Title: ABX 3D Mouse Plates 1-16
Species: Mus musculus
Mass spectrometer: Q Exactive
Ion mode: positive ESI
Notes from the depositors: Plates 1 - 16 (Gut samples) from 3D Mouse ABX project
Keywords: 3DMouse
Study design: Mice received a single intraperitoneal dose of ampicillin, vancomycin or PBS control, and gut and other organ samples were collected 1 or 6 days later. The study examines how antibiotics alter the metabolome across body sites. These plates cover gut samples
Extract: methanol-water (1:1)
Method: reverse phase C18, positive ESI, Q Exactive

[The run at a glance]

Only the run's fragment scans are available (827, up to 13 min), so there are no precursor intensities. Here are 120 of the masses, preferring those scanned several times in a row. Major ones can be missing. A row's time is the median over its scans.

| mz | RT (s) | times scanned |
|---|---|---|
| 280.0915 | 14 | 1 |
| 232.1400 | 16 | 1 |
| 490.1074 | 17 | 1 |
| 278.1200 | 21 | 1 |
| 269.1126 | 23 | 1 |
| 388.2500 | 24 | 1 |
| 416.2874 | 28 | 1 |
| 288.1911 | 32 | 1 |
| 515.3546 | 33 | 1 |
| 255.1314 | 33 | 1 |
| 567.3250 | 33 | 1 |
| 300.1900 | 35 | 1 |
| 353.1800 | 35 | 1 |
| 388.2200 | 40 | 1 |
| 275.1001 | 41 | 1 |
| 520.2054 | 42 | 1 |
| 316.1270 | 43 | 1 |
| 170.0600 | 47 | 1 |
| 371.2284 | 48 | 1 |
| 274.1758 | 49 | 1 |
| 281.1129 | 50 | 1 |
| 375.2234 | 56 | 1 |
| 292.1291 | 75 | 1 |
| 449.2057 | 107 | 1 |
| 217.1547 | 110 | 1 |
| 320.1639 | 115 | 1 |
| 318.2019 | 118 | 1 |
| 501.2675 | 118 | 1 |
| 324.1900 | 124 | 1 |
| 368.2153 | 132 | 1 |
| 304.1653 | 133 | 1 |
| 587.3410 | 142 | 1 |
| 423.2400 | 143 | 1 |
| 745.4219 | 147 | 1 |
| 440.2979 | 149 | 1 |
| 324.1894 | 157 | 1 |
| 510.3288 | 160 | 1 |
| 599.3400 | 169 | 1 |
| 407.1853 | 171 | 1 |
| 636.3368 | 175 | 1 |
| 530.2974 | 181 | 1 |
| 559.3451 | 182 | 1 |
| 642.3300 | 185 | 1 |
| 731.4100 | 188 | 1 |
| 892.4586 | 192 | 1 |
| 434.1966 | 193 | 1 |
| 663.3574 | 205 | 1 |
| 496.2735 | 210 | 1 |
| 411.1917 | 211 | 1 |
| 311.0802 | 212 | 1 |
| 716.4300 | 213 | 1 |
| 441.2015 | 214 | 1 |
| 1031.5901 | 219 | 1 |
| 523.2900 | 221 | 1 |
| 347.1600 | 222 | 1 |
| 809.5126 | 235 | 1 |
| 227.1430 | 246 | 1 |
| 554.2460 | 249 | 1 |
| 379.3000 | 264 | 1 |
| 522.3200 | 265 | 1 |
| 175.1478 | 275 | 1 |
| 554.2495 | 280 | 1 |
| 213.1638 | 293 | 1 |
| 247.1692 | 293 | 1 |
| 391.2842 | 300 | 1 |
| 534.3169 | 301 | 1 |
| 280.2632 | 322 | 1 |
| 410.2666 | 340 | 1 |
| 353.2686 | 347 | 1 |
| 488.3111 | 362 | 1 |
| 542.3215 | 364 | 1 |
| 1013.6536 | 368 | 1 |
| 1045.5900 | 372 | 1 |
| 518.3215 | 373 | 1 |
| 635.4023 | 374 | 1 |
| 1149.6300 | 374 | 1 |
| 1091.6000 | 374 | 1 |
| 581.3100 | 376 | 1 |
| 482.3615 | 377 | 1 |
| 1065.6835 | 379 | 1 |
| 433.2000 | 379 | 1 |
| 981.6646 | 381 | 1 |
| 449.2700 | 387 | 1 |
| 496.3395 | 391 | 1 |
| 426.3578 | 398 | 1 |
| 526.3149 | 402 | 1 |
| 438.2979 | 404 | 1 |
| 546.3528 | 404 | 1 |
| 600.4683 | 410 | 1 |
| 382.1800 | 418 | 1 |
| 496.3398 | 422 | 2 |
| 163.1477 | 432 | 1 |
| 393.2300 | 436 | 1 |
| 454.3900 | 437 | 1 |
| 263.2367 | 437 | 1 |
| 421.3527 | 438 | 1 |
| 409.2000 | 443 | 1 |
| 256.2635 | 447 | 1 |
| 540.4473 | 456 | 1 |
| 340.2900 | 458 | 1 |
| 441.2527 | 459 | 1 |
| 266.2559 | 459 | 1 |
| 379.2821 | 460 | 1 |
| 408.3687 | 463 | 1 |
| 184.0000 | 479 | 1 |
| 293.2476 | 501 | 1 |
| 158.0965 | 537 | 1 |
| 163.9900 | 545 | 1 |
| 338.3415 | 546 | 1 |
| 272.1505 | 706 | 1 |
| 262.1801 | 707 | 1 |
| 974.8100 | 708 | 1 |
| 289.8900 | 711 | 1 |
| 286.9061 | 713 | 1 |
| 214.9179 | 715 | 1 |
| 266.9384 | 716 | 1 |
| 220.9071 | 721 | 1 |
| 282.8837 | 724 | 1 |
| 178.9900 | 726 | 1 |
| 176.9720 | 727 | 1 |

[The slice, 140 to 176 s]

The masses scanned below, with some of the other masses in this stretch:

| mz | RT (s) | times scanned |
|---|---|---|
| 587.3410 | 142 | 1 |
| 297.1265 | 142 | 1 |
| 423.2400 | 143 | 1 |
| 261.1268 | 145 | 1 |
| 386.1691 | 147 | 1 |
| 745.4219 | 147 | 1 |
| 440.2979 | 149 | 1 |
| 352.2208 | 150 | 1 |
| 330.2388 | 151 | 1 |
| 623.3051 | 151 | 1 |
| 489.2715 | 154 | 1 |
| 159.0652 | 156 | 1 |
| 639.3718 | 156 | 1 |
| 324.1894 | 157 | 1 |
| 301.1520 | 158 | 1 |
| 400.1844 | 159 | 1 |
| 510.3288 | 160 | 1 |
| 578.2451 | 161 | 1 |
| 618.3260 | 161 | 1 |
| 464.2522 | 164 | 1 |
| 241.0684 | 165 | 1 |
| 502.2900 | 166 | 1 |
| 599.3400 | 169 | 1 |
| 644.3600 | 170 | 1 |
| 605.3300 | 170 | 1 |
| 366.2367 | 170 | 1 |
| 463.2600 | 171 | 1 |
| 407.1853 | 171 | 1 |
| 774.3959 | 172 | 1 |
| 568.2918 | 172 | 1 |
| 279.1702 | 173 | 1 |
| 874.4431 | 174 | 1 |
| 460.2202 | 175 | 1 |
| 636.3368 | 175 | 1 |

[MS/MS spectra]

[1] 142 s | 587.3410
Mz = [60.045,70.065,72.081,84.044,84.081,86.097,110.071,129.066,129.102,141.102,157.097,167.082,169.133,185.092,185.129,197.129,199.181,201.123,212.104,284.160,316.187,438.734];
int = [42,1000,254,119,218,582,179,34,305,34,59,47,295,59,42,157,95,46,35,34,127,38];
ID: Ion C26H47N6O9+, likely [M+H]+ of C26H46N6O9; structure open. This scan alone may not settle the call.
Fragment ions: 316.187 = C14H26N3O5+ | 201.123 = C9H17N2O3+ | 199.181 = C11H23N2O+ | 197.129 = C10H17N2O2+ | 185.129 = C9H17N2O2+ | 185.092 = C8H13N2O3+ | 169.133 = C9H17N2O+ | 167.082 = C8H11N2O2+ | 157.097 = C7H13N2O2+ | 129.102 = C6H13N2O+ | 110.071 = C5H8N3+ | 86.097 = C5H12N+ | 84.081 = C5H10N+ | 84.044 = C4H6NO+ | 72.081 = C4H10N+ | 70.065 = C4H8N+ | 60.045 = C2H6NO+

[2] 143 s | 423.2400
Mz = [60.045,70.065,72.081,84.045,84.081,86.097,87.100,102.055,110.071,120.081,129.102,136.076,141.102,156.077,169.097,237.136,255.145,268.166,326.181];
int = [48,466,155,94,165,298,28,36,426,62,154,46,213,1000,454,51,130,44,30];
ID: Small ions: 169.097 C8H13N2O2+, 156.077 C6H10N3O2+, 141.102 C7H13N2O+, 129.102 C6H13N2O+, 120.081 C8H10N+, 110.071 C5H8N3+, 86.097 C5H12N+, 84.081 C5H10N+, 84.045 C4H6NO+, 72.081 C4H10N+, 70.065 C4H8N+. Often a marker: 110.071 (histidine immonium), 86.097 (leucine or isoleucine immonium), 84.081 (lysine or pipecolate immonium); isomers are possible.

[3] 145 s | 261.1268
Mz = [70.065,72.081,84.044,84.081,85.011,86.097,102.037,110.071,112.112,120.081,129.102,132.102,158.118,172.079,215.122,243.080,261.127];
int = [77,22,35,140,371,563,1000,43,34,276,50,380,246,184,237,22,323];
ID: Ion C11H21N2O3S+, likely [M+H]+ of C11H20N2O3S; structure open.
Fragment ions: 261.127 = precursor | 215.122 = C10H19N2OS+ loss of CH2O2 | 172.079 = C8H14NOS+ loss of C3H7NO2 | 158.118 = C8H16NO2+ loss of C3H5NOS | 132.102 = C6H14NO2+ loss of C5H7NOS | 129.102 = C6H13N2O+ loss of C5H8O2S | 120.081 = C8H10N+ | 102.037 = C4H8NS+ loss of C7H13NO3 | 86.097 = C5H12N+ loss of C6H9NO3S | 85.011 = C4H5S+ loss of C7H16N2O3 | 84.081 = C5H10N+ loss of C6H11NO3S | 70.065 = C4H8N+ loss of C7H13NO3S

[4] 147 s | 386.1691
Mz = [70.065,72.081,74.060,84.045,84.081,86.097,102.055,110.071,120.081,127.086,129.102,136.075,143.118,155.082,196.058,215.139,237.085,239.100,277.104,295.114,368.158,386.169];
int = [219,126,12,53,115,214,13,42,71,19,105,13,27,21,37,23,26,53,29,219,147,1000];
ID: Candidate ion formulas, none certain: C18H25N3NaO5+, score 0.09. Precursor loses H2O to 368.158. Small ions: 155.082 C7H11N2O2+, 143.118 C7H15N2O+, 136.075 C8H10NO+, 129.102 C6H13N2O+, 120.081 C8H10N+, 110.071 C5H8N3+, 102.055 C4H8NO2+, 86.097 C5H12N+, 84.081 C5H10N+, 84.045 C4H6NO+, 74.060 C3H8NO+, 72.081 C4H10N+, 70.065 C4H8N+. Often a marker: 120.081 (phenylalanine immonium), 110.071 (histidine immonium), 86.097 (leucine or isoleucine immonium); isomers are possible.

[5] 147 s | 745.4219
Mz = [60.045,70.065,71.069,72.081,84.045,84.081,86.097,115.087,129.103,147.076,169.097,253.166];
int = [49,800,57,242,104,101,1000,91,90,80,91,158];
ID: Tentative composition C31H57N10O11+.
Fragment ions: 253.166 = C12H21N4O2+ | 169.097 = C8H13N2O2+ | 147.076 = C5H11N2O3+ | 129.103 = C6H13N2O+ | 115.087 = C5H11N2O+ | 86.097 = C5H12N+ | 84.081 = C5H10N+ | 84.045 = C4H6NO+ | 72.081 = C4H10N+ | 70.065 = C4H8N+ | 60.045 = C2H6NO+

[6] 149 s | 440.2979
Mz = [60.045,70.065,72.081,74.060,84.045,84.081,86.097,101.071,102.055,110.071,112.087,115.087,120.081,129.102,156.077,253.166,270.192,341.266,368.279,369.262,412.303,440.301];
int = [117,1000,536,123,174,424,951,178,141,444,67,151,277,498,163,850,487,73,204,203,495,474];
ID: Tentative composition C20H38N7O4+. This ion alone may not settle the call.
Fragment ions: 440.301 = precursor | 412.303 = C19H38N7O3+ loss of CO | 368.279 = C19H36N4O3+• | 341.266 = C16H33N6O2+ loss of C4H5NO2 | 270.192 = C12H24N5O2+ loss of C8H14N2O2 | 253.166 = C12H21N4O2+ loss of C8H17N3O2 | 156.077 = C6H10N3O2+ | 129.102 = C6H13N2O+ | 120.081 = C8H10N+ | 115.087 = C5H11N2O+ | 112.087 = C5H10N3+ | 110.071 = C5H8N3+ | 102.055 = C4H8NO2+ | 101.071 = C4H9N2O+ | 86.097 = C5H12N+ | 84.081 = C5H10N+ | 84.045 = C4H6NO+ | 74.060 = C3H8NO+ | 72.081 = C4H10N+ | 70.065 = C4H8N+ | 60.045 = C2H6NO+

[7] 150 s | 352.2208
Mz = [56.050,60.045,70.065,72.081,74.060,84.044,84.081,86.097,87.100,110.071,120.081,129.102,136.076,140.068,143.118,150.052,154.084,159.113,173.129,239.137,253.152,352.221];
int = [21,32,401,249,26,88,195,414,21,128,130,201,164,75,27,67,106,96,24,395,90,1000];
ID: Ion C16H31N3NaO4+, likely [M+Na]+ of C16H31N3O4; structure open.
Fragment ions: 352.221 = precursor | 253.152 = C11H22N2NaO3+ loss of C5H9NO | 239.137 = C10H20N2NaO3+ loss of C6H11NO | 173.129 = C8H17N2O2+ loss of C8H14NNaO2 | 159.113 = C7H15N2O2+ loss of C9H16NNaO2 | 154.084 = C6H13NNaO2+ loss of C10H18N2O2 | 150.052 = C6H9NNaO2+ | 143.118 = C7H15N2O+ | 140.068 = C5H11NNaO2+ | 136.076 = C8H10NO+ | 129.102 = C6H13N2O+ | 120.081 = C8H10N+ | 110.071 = C5H8N3+ | 86.097 = C5H12N+ | 84.081 = C5H10N+ | 84.044 = C4H6NO+ | 74.060 = C3H8NO+ | 72.081 = C4H10N+ | 70.065 = C4H8N+ | 60.045 = C2H6NO+ | 56.050 = C3H6N+
Structure candidates for C16H31N3O4 [M+Na]+, most likely first: Val-Val-Ile, CCC(C)C(NC(=O)C(NC(=O)C(N)C(C)C)C(C)C)C(=O)O (0.10) | Val-Val-Leu, CC(C)CC(NC(=O)C(NC(=O)C(N)C(C)C)C(C)C)C(=O)O (0.03) | other (0.87)

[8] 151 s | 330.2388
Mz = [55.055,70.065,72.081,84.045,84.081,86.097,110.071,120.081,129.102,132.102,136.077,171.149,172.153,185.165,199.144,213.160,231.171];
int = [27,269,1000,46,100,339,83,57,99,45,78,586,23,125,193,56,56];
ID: Elutes with scan 7, and the two masses fit one molecule, C16H31N3O4, as [M+Na]+ there and [M+H]+ here. So this ion is probably C16H32N3O4+.
Fragment ions: 231.171 = C11H23N2O3+ loss of C5H9NO | 213.160 = C11H21N2O2+ loss of C5H11NO2 | 199.144 = C10H19N2O2+ loss of C6H13NO2 | 185.165 = C10H21N2O+ loss of C6H11NO3 | 171.149 = C9H19N2O+ loss of C7H13NO3 | 136.077 = C8H10NO+ | 132.102 = C6H14NO2+ loss of C10H18N2O2 | 129.102 = C6H13N2O+ | 120.081 = C8H10N+ | 110.071 = C5H8N3+ | 86.097 = C5H12N+ | 84.081 = C5H10N+ | 84.045 = C4H6NO+ | 72.081 = C4H10N+ | 70.065 = C4H8N+
Structure candidates for C16H31N3O4 [M+H]+, most likely first: Val-Val-Ile, CCC(C)C(NC(=O)C(NC(=O)C(N)C(C)C)C(C)C)C(=O)O (0.11) | other (0.89)

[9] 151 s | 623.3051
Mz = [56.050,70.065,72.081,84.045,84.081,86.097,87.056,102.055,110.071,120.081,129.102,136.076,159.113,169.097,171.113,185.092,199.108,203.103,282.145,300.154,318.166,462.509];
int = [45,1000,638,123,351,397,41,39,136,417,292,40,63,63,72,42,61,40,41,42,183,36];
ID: Tentative composition C28H43N6O10+. This scan alone may not settle the call.
Fragment ions: 318.166 = C13H24N3O6+ | 282.145 = C13H20N3O4+ | 203.103 = C8H15N2O4+ | 199.108 = C9H15N2O3+ | 185.092 = C8H13N2O3+ | 171.113 = C8H15N2O2+ | 169.097 = C8H13N2O2+ | 159.113 = C7H15N2O2+ | 136.076 = C8H10NO+ | 129.102 = C6H13N2O+ | 120.081 = C8H10N+ | 110.071 = C5H8N3+ | 87.056 = C3H7N2O+ | 86.097 = C5H12N+ | 84.081 = C5H10N+ | 84.045 = C4H6NO+ | 72.081 = C4H10N+ | 70.065 = C4H8N+ | 56.050 = C3H6N+

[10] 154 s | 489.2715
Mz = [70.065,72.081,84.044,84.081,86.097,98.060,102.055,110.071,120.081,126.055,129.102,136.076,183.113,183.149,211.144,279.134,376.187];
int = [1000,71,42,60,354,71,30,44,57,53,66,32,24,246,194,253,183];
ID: Ion C25H37N4O6+, likely [M+H]+ of C25H36N4O6; structure open.
Fragment ions: 376.187 = C19H26N3O5+ loss of C6H11NO | 279.134 = C14H19N2O4+ | 211.144 = C11H19N2O2+ | 183.149 = C10H19N2O+ | 129.102 = C6H13N2O+ | 126.055 = C6H8NO2+ | 120.081 = C8H10N+ | 110.071 = C5H8N3+ | 98.060 = C5H8NO+ | 86.097 = C5H12N+ | 84.081 = C5H10N+ | 84.044 = C4H6NO+ | 72.081 = C4H10N+ | 70.065 = C4H8N+
Structure candidates for C25H36N4O6 [M+H]+, most likely first: CCC(C)C(N)C(=O)N1CCCC1C(=O)N1CCCC1C(=O)NC(Cc1ccc(O)cc1)C(=O)O (in silico) (0.09) | CC(C)CC(N)C(=O)N1CCCC1C(=O)N1CCCC1C(=O)NC(Cc1ccc(O)cc1)C(=O)O (in silico) (0.07) | other (0.84)

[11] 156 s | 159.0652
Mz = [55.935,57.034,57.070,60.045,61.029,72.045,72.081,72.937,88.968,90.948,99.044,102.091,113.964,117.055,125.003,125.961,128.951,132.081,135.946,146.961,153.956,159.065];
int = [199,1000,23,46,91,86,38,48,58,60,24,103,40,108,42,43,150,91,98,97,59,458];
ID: Tentative composition C7H11O4+.
Fragment ions: 159.065 = precursor | 117.055 = C5H9O3+ loss of C2H2O | 61.029 = C2H5O2+ loss of C5H6O2 | 57.034 = C3H5O+ loss of C4H6O3
Structure candidates, most likely first: Glyceryl diacetate, CC(=O)OCC(CO)OC(C)=O as [M+H-H2O]+ (0.28) | (3-acetyloxy-2-hydroxypropyl) acetate, CC(=O)OCC(O)COC(C)=O as [M+H-H2O]+ (0.06) | 2-acetyloxyprop-1-enyl acetate, CC(=O)OC=C(C)OC(C)=O as [M+H]+ (0.03) | other (0.63)

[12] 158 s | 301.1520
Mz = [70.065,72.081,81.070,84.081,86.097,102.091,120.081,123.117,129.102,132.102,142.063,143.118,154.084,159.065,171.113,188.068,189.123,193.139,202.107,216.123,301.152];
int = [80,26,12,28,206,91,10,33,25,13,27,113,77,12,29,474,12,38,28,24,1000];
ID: Ion C15H22N2NaO3+, likely [M+Na]+ of C15H22N2O3; structure open.
Fragment ions: 301.152 = precursor | 188.068 = C9H11NNaO2+ loss of C6H11NO | 171.113 = C8H15N2O2+ loss of C7H7NaO | 154.084 = C6H13NNaO2+ loss of C9H9NO | 143.118 = C7H15N2O+ loss of C8H7NaO2 | 142.063 = C8H9NNa+ loss of C7H13NO3 | 129.102 = C6H13N2O+ loss of C9H9NaO2 | 123.117 = C9H15+ loss of C6H7N2NaO3 | 102.091 = C5H12NO+ loss of C10H10NNaO2 | 86.097 = C5H12N+ | 84.081 = C5H10N+ | 72.081 = C4H10N+ | 70.065 = C4H8N+

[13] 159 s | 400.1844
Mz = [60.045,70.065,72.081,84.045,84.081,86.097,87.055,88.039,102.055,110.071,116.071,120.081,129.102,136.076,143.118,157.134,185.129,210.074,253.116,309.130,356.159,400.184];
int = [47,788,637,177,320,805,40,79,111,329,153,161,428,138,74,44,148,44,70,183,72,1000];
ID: Tentative composition C19H27N3NaO5+. This scan alone may not settle the call.
Fragment ions: 400.184 = precursor | 356.159 = C17H23N3NaO4+ loss of C2H4O | 309.130 = C12H20N3NaO5+• | 253.116 = C10H18N2NaO4+ loss of C9H9NO | 210.074 = C8H13NNaO4+ loss of C11H14N2O | 185.129 = C9H17N2O2+ | 157.134 = C8H17N2O+ | 143.118 = C7H15N2O+ | 136.076 = C8H10NO+ | 129.102 = C6H13N2O+ | 120.081 = C8H10N+ | 116.071 = C5H10NO2+ | 110.071 = C5H8N3+ | 102.055 = C4H8NO2+ | 88.039 = C3H6NO2+ | 87.055 = C3H7N2O+ | 86.097 = C5H12N+ | 84.081 = C5H10N+ | 84.045 = C4H6NO+ | 72.081 = C4H10N+ | 70.065 = C4H8N+ | 60.045 = C2H6NO+

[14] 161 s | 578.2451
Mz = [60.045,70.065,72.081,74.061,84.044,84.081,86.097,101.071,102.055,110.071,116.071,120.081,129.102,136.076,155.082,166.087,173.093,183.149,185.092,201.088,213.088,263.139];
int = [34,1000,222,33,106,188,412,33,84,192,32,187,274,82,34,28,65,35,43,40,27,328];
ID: Candidate ion formulas, none certain: C26H36N5O10+, score 0.13. Small ions: 173.093 C7H13N2O3+, 136.076 C8H10NO+, 129.102 C6H13N2O+, 120.081 C8H10N+, 110.071 C5H8N3+, 102.055 C4H8NO2+, 86.097 C5H12N+, 84.081 C5H10N+, 84.044 C4H6NO+, 72.081 C4H10N+, 70.065 C4H8N+. Often a marker: 120.081 (phenylalanine immonium), 110.071 (histidine immonium), 86.097 (leucine or isoleucine immonium); isomers are possible.

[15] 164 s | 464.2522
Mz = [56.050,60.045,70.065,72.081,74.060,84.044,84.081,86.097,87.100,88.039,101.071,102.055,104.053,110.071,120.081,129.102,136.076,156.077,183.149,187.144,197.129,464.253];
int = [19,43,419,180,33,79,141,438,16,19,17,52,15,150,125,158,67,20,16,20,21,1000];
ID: Ion C25H35N3NaO4+, likely [M+Na]+ of C25H35N3O4; structure open. This ion alone may not settle the call.
Fragment ions: 464.253 = precursor | 197.129 = C10H17N2O2+ | 187.144 = C9H19N2O2+ | 156.077 = C6H10N3O2+ | 136.076 = C8H10NO+ | 129.102 = C6H13N2O+ | 120.081 = C8H10N+ | 110.071 = C5H8N3+ | 102.055 = C4H8NO2+ | 88.039 = C3H6NO2+ | 86.097 = C5H12N+ | 84.081 = C5H10N+ | 84.044 = C4H6NO+ | 74.060 = C3H8NO+ | 72.081 = C4H10N+ | 70.065 = C4H8N+ | 60.045 = C2H6NO+ | 56.050 = C3H6N+

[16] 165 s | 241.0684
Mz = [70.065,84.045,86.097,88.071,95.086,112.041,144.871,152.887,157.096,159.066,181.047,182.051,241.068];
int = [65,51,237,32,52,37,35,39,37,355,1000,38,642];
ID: Precursor loses C2H4O2 to 181.047. Small ions: 159.066 C7H11O4+, 84.045 C4H6NO+, 70.065 C4H8N+.

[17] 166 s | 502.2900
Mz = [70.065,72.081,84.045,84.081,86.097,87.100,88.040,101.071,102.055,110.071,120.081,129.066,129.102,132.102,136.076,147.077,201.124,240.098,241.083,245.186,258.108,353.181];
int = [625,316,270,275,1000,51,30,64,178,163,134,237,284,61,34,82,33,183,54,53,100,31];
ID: Tentative composition C27H40N3O6+. This scan alone may not settle the call.
Fragment ions: 258.108 = C10H16N3O5+ | 245.186 = C12H25N2O3+ | 241.083 = C10H13N2O5+ | 240.098 = C10H14N3O4+ | 147.077 = C5H11N2O3+ | 132.102 = C6H14NO2+ | 129.102 = C6H13N2O+ | 129.066 = C5H9N2O2+ | 120.081 = C8H10N+ | 110.071 = C5H8N3+ | 102.055 = C4H8NO2+ | 101.071 = C4H9N2O+ | 86.097 = C5H12N+ | 84.081 = C5H10N+ | 84.045 = C4H6NO+ | 72.081 = C4H10N+ | 70.065 = C4H8N+

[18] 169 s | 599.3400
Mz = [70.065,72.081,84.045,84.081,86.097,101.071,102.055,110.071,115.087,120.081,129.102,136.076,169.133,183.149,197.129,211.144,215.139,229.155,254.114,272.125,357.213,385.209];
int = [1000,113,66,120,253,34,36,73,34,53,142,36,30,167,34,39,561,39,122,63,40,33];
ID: Ion C27H47N6O9+, likely [M+H]+ of C27H46N6O9; structure open.
Fragment ions: 272.125 = C11H18N3O5+ | 254.114 = C11H16N3O4+ | 215.139 = C10H19N2O3+ | 183.149 = C10H19N2O+ | 129.102 = C6H13N2O+ | 120.081 = C8H10N+ | 110.071 = C5H8N3+ | 86.097 = C5H12N+ | 84.081 = C5H10N+ | 84.045 = C4H6NO+ | 72.081 = C4H10N+ | 70.065 = C4H8N+
Structure candidates for C27H46N6O9 [M+H]+, most likely first: CCC(C)C(NC(=O)C1CCCN1C(=O)C(NC(=O)C(N)CCC(=O)O)C(C)CC)C(=O)NC(CCC(N)=O)C(=O)O (in silico) (0.05) | CCC(C)C(NC(=O)C(C)NC(=O)C(NC(=O)C1CCCN1C(=O)C(N)CCC(=O)O)C(C)CC)C(=O)NCC(=O)O (0.04) | CCC(C)C(NC(=O)C1CCCN1C(=O)C(CC(C)C)NC(=O)C(N)CCC(=O)O)C(=O)NC(CCC(N)=O)C(=O)O (in silico) (0.03) | other (0.88)

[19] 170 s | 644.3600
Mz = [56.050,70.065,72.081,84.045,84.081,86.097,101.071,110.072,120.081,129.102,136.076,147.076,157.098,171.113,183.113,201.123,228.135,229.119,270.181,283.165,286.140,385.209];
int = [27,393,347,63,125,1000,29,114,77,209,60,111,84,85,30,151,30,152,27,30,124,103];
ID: Ion C28H50N7O10+, likely [M+H]+ of C28H49N7O10; structure open.
Fragment ions: 385.209 = C17H29N4O6+ | 286.140 = C12H20N3O5+ | 229.119 = C10H17N2O4+ | 201.123 = C9H17N2O3+ | 171.113 = C8H15N2O2+ | 157.098 = C7H13N2O2+ | 147.076 = C5H11N2O3+ | 136.076 = C8H10NO+ | 129.102 = C6H13N2O+ | 120.081 = C8H10N+ | 110.072 = C5H8N3+ | 86.097 = C5H12N+ | 84.081 = C5H10N+ | 84.045 = C4H6NO+ | 72.081 = C4H10N+ | 70.065 = C4H8N+

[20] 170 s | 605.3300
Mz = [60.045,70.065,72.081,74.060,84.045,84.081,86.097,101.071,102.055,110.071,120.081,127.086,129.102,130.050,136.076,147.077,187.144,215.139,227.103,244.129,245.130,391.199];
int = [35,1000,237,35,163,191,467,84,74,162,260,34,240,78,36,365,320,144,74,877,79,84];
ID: Ion C29H45N6O8+, likely [M+H]+ of C29H44N6O8; structure open. Likely class: Polypeptides.
Fragment ions: 244.129 = C10H18N3O4+ | 227.103 = C10H15N2O4+ | 215.139 = C10H19N2O3+ | 187.144 = C9H19N2O2+ | 147.077 = C5H11N2O3+ | 130.050 = C5H8NO3+ | 129.102 = C6H13N2O+ | 120.081 = C8H10N+ | 110.071 = C5H8N3+ | 102.055 = C4H8NO2+ | 101.071 = C4H9N2O+ | 86.097 = C5H12N+ | 84.081 = C5H10N+ | 84.045 = C4H6NO+ | 72.081 = C4H10N+ | 70.065 = C4H8N+

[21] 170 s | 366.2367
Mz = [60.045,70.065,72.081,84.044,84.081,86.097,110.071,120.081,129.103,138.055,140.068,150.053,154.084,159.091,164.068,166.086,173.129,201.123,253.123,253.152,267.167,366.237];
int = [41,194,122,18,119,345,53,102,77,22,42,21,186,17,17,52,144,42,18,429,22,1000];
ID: Ion C17H33N3NaO4+, likely [M+Na]+ of C17H33N3O4; structure open.
Fragment ions: 366.237 = precursor | 253.152 = C11H22N2NaO3+ loss of C6H11NO | 201.123 = C9H17N2O3+ loss of C8H16NNaO | 173.129 = C8H17N2O2+ loss of C9H16NNaO2 | 166.086 = C9H12NO2+ | 164.068 = C7H11NNaO2+ | 154.084 = C6H13NNaO2+ | 150.053 = C6H9NNaO2+ | 140.068 = C5H11NNaO2+ | 138.055 = C7H8NO2+ | 129.103 = C6H13N2O+ | 120.081 = C8H10N+ | 110.071 = C5H8N3+ | 86.097 = C5H12N+ | 84.081 = C5H10N+ | 84.044 = C4H6NO+ | 72.081 = C4H10N+ | 70.065 = C4H8N+ | 60.045 = C2H6NO+

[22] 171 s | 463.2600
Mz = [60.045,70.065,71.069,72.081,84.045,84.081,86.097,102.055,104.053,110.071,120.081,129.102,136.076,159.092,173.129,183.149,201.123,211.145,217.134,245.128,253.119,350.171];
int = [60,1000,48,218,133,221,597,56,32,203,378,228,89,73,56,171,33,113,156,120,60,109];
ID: Tentative composition C20H39N4O6S+. This scan alone may not settle the call.
Fragment ions: 253.119 = C12H17N2O4+ | 245.128 = C14H17N2O2+ | 217.134 = C13H17N2O+ | 211.145 = C11H19N2O2+ | 183.149 = C10H19N2O+ | 173.129 = C8H17N2O2+ | 159.092 = C10H11N2+ | 136.076 = C8H10NO+ | 129.102 = C6H13N2O+ | 120.081 = C8H10N+ | 110.071 = C5H8N3+ | 102.055 = C4H8NO2+ | 86.097 = C5H12N+ | 84.081 = C5H10N+ | 84.045 = C4H6NO+ | 72.081 = C4H10N+ | 70.065 = C4H8N+ | 60.045 = C2H6NO+

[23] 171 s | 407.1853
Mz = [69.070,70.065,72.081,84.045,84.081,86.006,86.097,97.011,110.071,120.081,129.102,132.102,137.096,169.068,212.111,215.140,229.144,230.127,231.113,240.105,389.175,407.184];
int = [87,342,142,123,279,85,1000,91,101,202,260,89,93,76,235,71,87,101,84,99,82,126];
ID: Candidate ion formulas, none certain: C18H27N6O3S+, score 0.13. Small ions: 137.096 C9H13O+, 132.102 C6H14NO2+, 129.102 C6H13N2O+, 120.081 C8H10N+, 110.071 C5H8N3+, 86.097 C5H12N+, 84.081 C5H10N+, 84.045 C4H6NO+, 72.081 C4H10N+, 70.065 C4H8N+, 69.070 C5H9+. Often a marker: 120.081 (phenylalanine immonium), 86.097 (leucine or isoleucine immonium), 84.081 (lysine or pipecolate immonium); isomers are possible.

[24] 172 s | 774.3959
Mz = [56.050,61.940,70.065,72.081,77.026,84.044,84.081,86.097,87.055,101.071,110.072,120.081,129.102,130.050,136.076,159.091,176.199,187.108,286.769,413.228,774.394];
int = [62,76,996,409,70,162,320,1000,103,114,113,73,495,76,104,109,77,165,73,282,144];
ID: Small ions: 159.091 C10H11N2+, 136.076 C8H10NO+, 130.050 C5H8NO3+, 129.102 C6H13N2O+, 120.081 C8H10N+, 110.072 C5H8N3+, 101.071 C4H9N2O+, 87.055 C3H7N2O+, 86.097 C5H12N+, 84.081 C5H10N+, 84.044 C4H6NO+, 72.081 C4H10N+, 70.065 C4H8N+, 56.050 C3H6N+. Often a marker: 86.097 (leucine or isoleucine immonium), 84.081 (lysine or pipecolate immonium), 84.044 (glutamate or glutamine fragment); isomers are possible.

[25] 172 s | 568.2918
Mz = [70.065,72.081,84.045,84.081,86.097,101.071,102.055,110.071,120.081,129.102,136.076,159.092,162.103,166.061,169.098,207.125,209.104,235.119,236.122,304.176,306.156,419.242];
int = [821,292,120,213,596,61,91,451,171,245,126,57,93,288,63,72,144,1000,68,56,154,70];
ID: Tentative composition C25H42N7O6S+.
Fragment ions: 306.156 = C14H20N5O3+ | 304.176 = C14H26NO6+ | 235.119 = C11H15N4O2+ | 209.104 = C9H13N4O2+ | 207.125 = C10H15N4O+ | 169.098 = C8H13N2O2+ | 166.061 = C7H8N3O2+ | 162.103 = C9H12N3+ | 159.092 = C10H11N2+ | 136.076 = C8H10NO+ | 129.102 = C6H13N2O+ | 120.081 = C8H10N+ | 110.071 = C5H8N3+ | 102.055 = C4H8NO2+ | 101.071 = C4H9N2O+ | 86.097 = C5H12N+ | 84.081 = C5H10N+ | 84.045 = C4H6NO+ | 72.081 = C4H10N+ | 70.065 = C4H8N+
Structure candidates for C25H41N7O6S [M+H]+, most likely first: CCC(C)C(NC(=O)C(C)NC(=O)C(Cc1cnc[nH]1)NC(=O)C1CCCN1)C(=O)NC(CCSC)C(=O)O (in silico) (0.09) | CSCCC(NC(=O)C(CC(C)C)NC(=O)C(C)NC(=O)C(Cc1cnc[nH]1)NC(=O)C1CCCN1)C(=O)O (in silico) (0.03) | other (0.88)

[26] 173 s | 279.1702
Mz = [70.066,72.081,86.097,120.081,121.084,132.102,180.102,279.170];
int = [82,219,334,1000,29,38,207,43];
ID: Ion C15H23N2O3+, likely [M+H]+ of C15H22N2O3; structure open.
Fragment ions: 279.170 = precursor | 180.102 = C10H14NO2+ loss of C5H9NO | 120.081 = C8H10N+ loss of C7H13NO3 | 86.097 = C5H12N+ loss of C10H11NO3 | 72.081 = C4H10N+ | 70.066 = C4H8N+

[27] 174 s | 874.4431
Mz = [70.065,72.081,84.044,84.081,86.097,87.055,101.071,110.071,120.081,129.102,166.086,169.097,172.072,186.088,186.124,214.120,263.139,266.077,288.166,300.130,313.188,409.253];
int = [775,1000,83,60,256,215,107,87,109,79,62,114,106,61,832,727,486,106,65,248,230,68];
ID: Tentative composition C39H60N11O12+.
Fragment ions: 288.166 = C11H22N5O4+ | 266.077 = C11H12N3O5+ | 263.139 = C14H19N2O3+ | 214.120 = C9H16N3O3+ | 186.124 = C8H16N3O2+ | 186.088 = C7H12N3O3+ | 172.072 = C6H10N3O3+ | 169.097 = C8H13N2O2+ | 166.086 = C9H12NO2+ | 129.102 = C6H13N2O+ | 120.081 = C8H10N+ | 110.071 = C5H8N3+ | 101.071 = C4H9N2O+ | 87.055 = C3H7N2O+ | 86.097 = C5H12N+ | 84.081 = C5H10N+ | 84.044 = C4H6NO+ | 72.081 = C4H10N+ | 70.065 = C4H8N+

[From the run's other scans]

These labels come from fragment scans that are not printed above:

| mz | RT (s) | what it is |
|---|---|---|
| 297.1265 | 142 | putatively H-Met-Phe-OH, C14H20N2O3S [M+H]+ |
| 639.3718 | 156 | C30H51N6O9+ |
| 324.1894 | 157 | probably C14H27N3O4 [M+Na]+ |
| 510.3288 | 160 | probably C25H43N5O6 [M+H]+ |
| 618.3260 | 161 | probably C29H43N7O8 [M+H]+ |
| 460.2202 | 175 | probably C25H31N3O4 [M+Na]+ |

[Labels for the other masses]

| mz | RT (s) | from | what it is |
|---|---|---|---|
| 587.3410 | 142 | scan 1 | probably C26H46N6O9 [M+H]+ |
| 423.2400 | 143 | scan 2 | unknown |
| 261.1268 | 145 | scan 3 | probably C11H20N2O3S [M+H]+ |
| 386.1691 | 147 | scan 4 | unknown |
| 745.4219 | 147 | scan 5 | tentatively C31H57N10O11+ |
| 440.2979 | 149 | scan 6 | tentatively C20H38N7O4+ |
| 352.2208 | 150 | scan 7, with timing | probably [M+Na]+ of the molecule that gives 330.2388 (C16H31N3O4) |
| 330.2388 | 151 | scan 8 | probably C16H31N3O4 [M+H]+ |
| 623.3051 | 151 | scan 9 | tentatively C28H43N6O10+ |
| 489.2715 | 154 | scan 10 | probably C25H36N4O6 [M+H]+ |
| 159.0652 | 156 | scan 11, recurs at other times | tentatively C7H11O4+ (perhaps background, or a peak's tail) |
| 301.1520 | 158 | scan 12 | probably C15H22N2O3 [M+Na]+ |
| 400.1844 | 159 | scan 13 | tentatively C19H27N3NaO5+ |
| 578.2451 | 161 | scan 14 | unknown |
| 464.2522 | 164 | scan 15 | probably C25H35N3O4 [M+Na]+ |
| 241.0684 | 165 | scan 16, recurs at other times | unknown (perhaps background, or a peak's tail) |
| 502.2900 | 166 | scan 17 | tentatively C27H40N3O6+ |
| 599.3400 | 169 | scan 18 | probably C27H46N6O9 [M+H]+ |
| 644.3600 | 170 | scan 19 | probably C28H49N7O10 [M+H]+ |
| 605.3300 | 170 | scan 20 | probably C29H44N6O8 [M+H]+ |
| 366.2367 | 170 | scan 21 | probably C17H33N3O4 [M+Na]+ |
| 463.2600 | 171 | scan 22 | tentatively C20H39N4O6S+ |
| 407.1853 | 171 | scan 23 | unknown |
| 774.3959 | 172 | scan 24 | unknown |
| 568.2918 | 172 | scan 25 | tentatively C25H42N7O6S+ |
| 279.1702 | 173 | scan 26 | probably C15H22N2O3 [M+H]+ |
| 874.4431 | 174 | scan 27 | tentatively C39H60N11O12+ |
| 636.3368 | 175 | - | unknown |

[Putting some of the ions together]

- At 151 s, 2 masses probably come from one molecule, C16H31N3O4: 330.2388 [M+H]+ and 352.2208 [M+Na]+.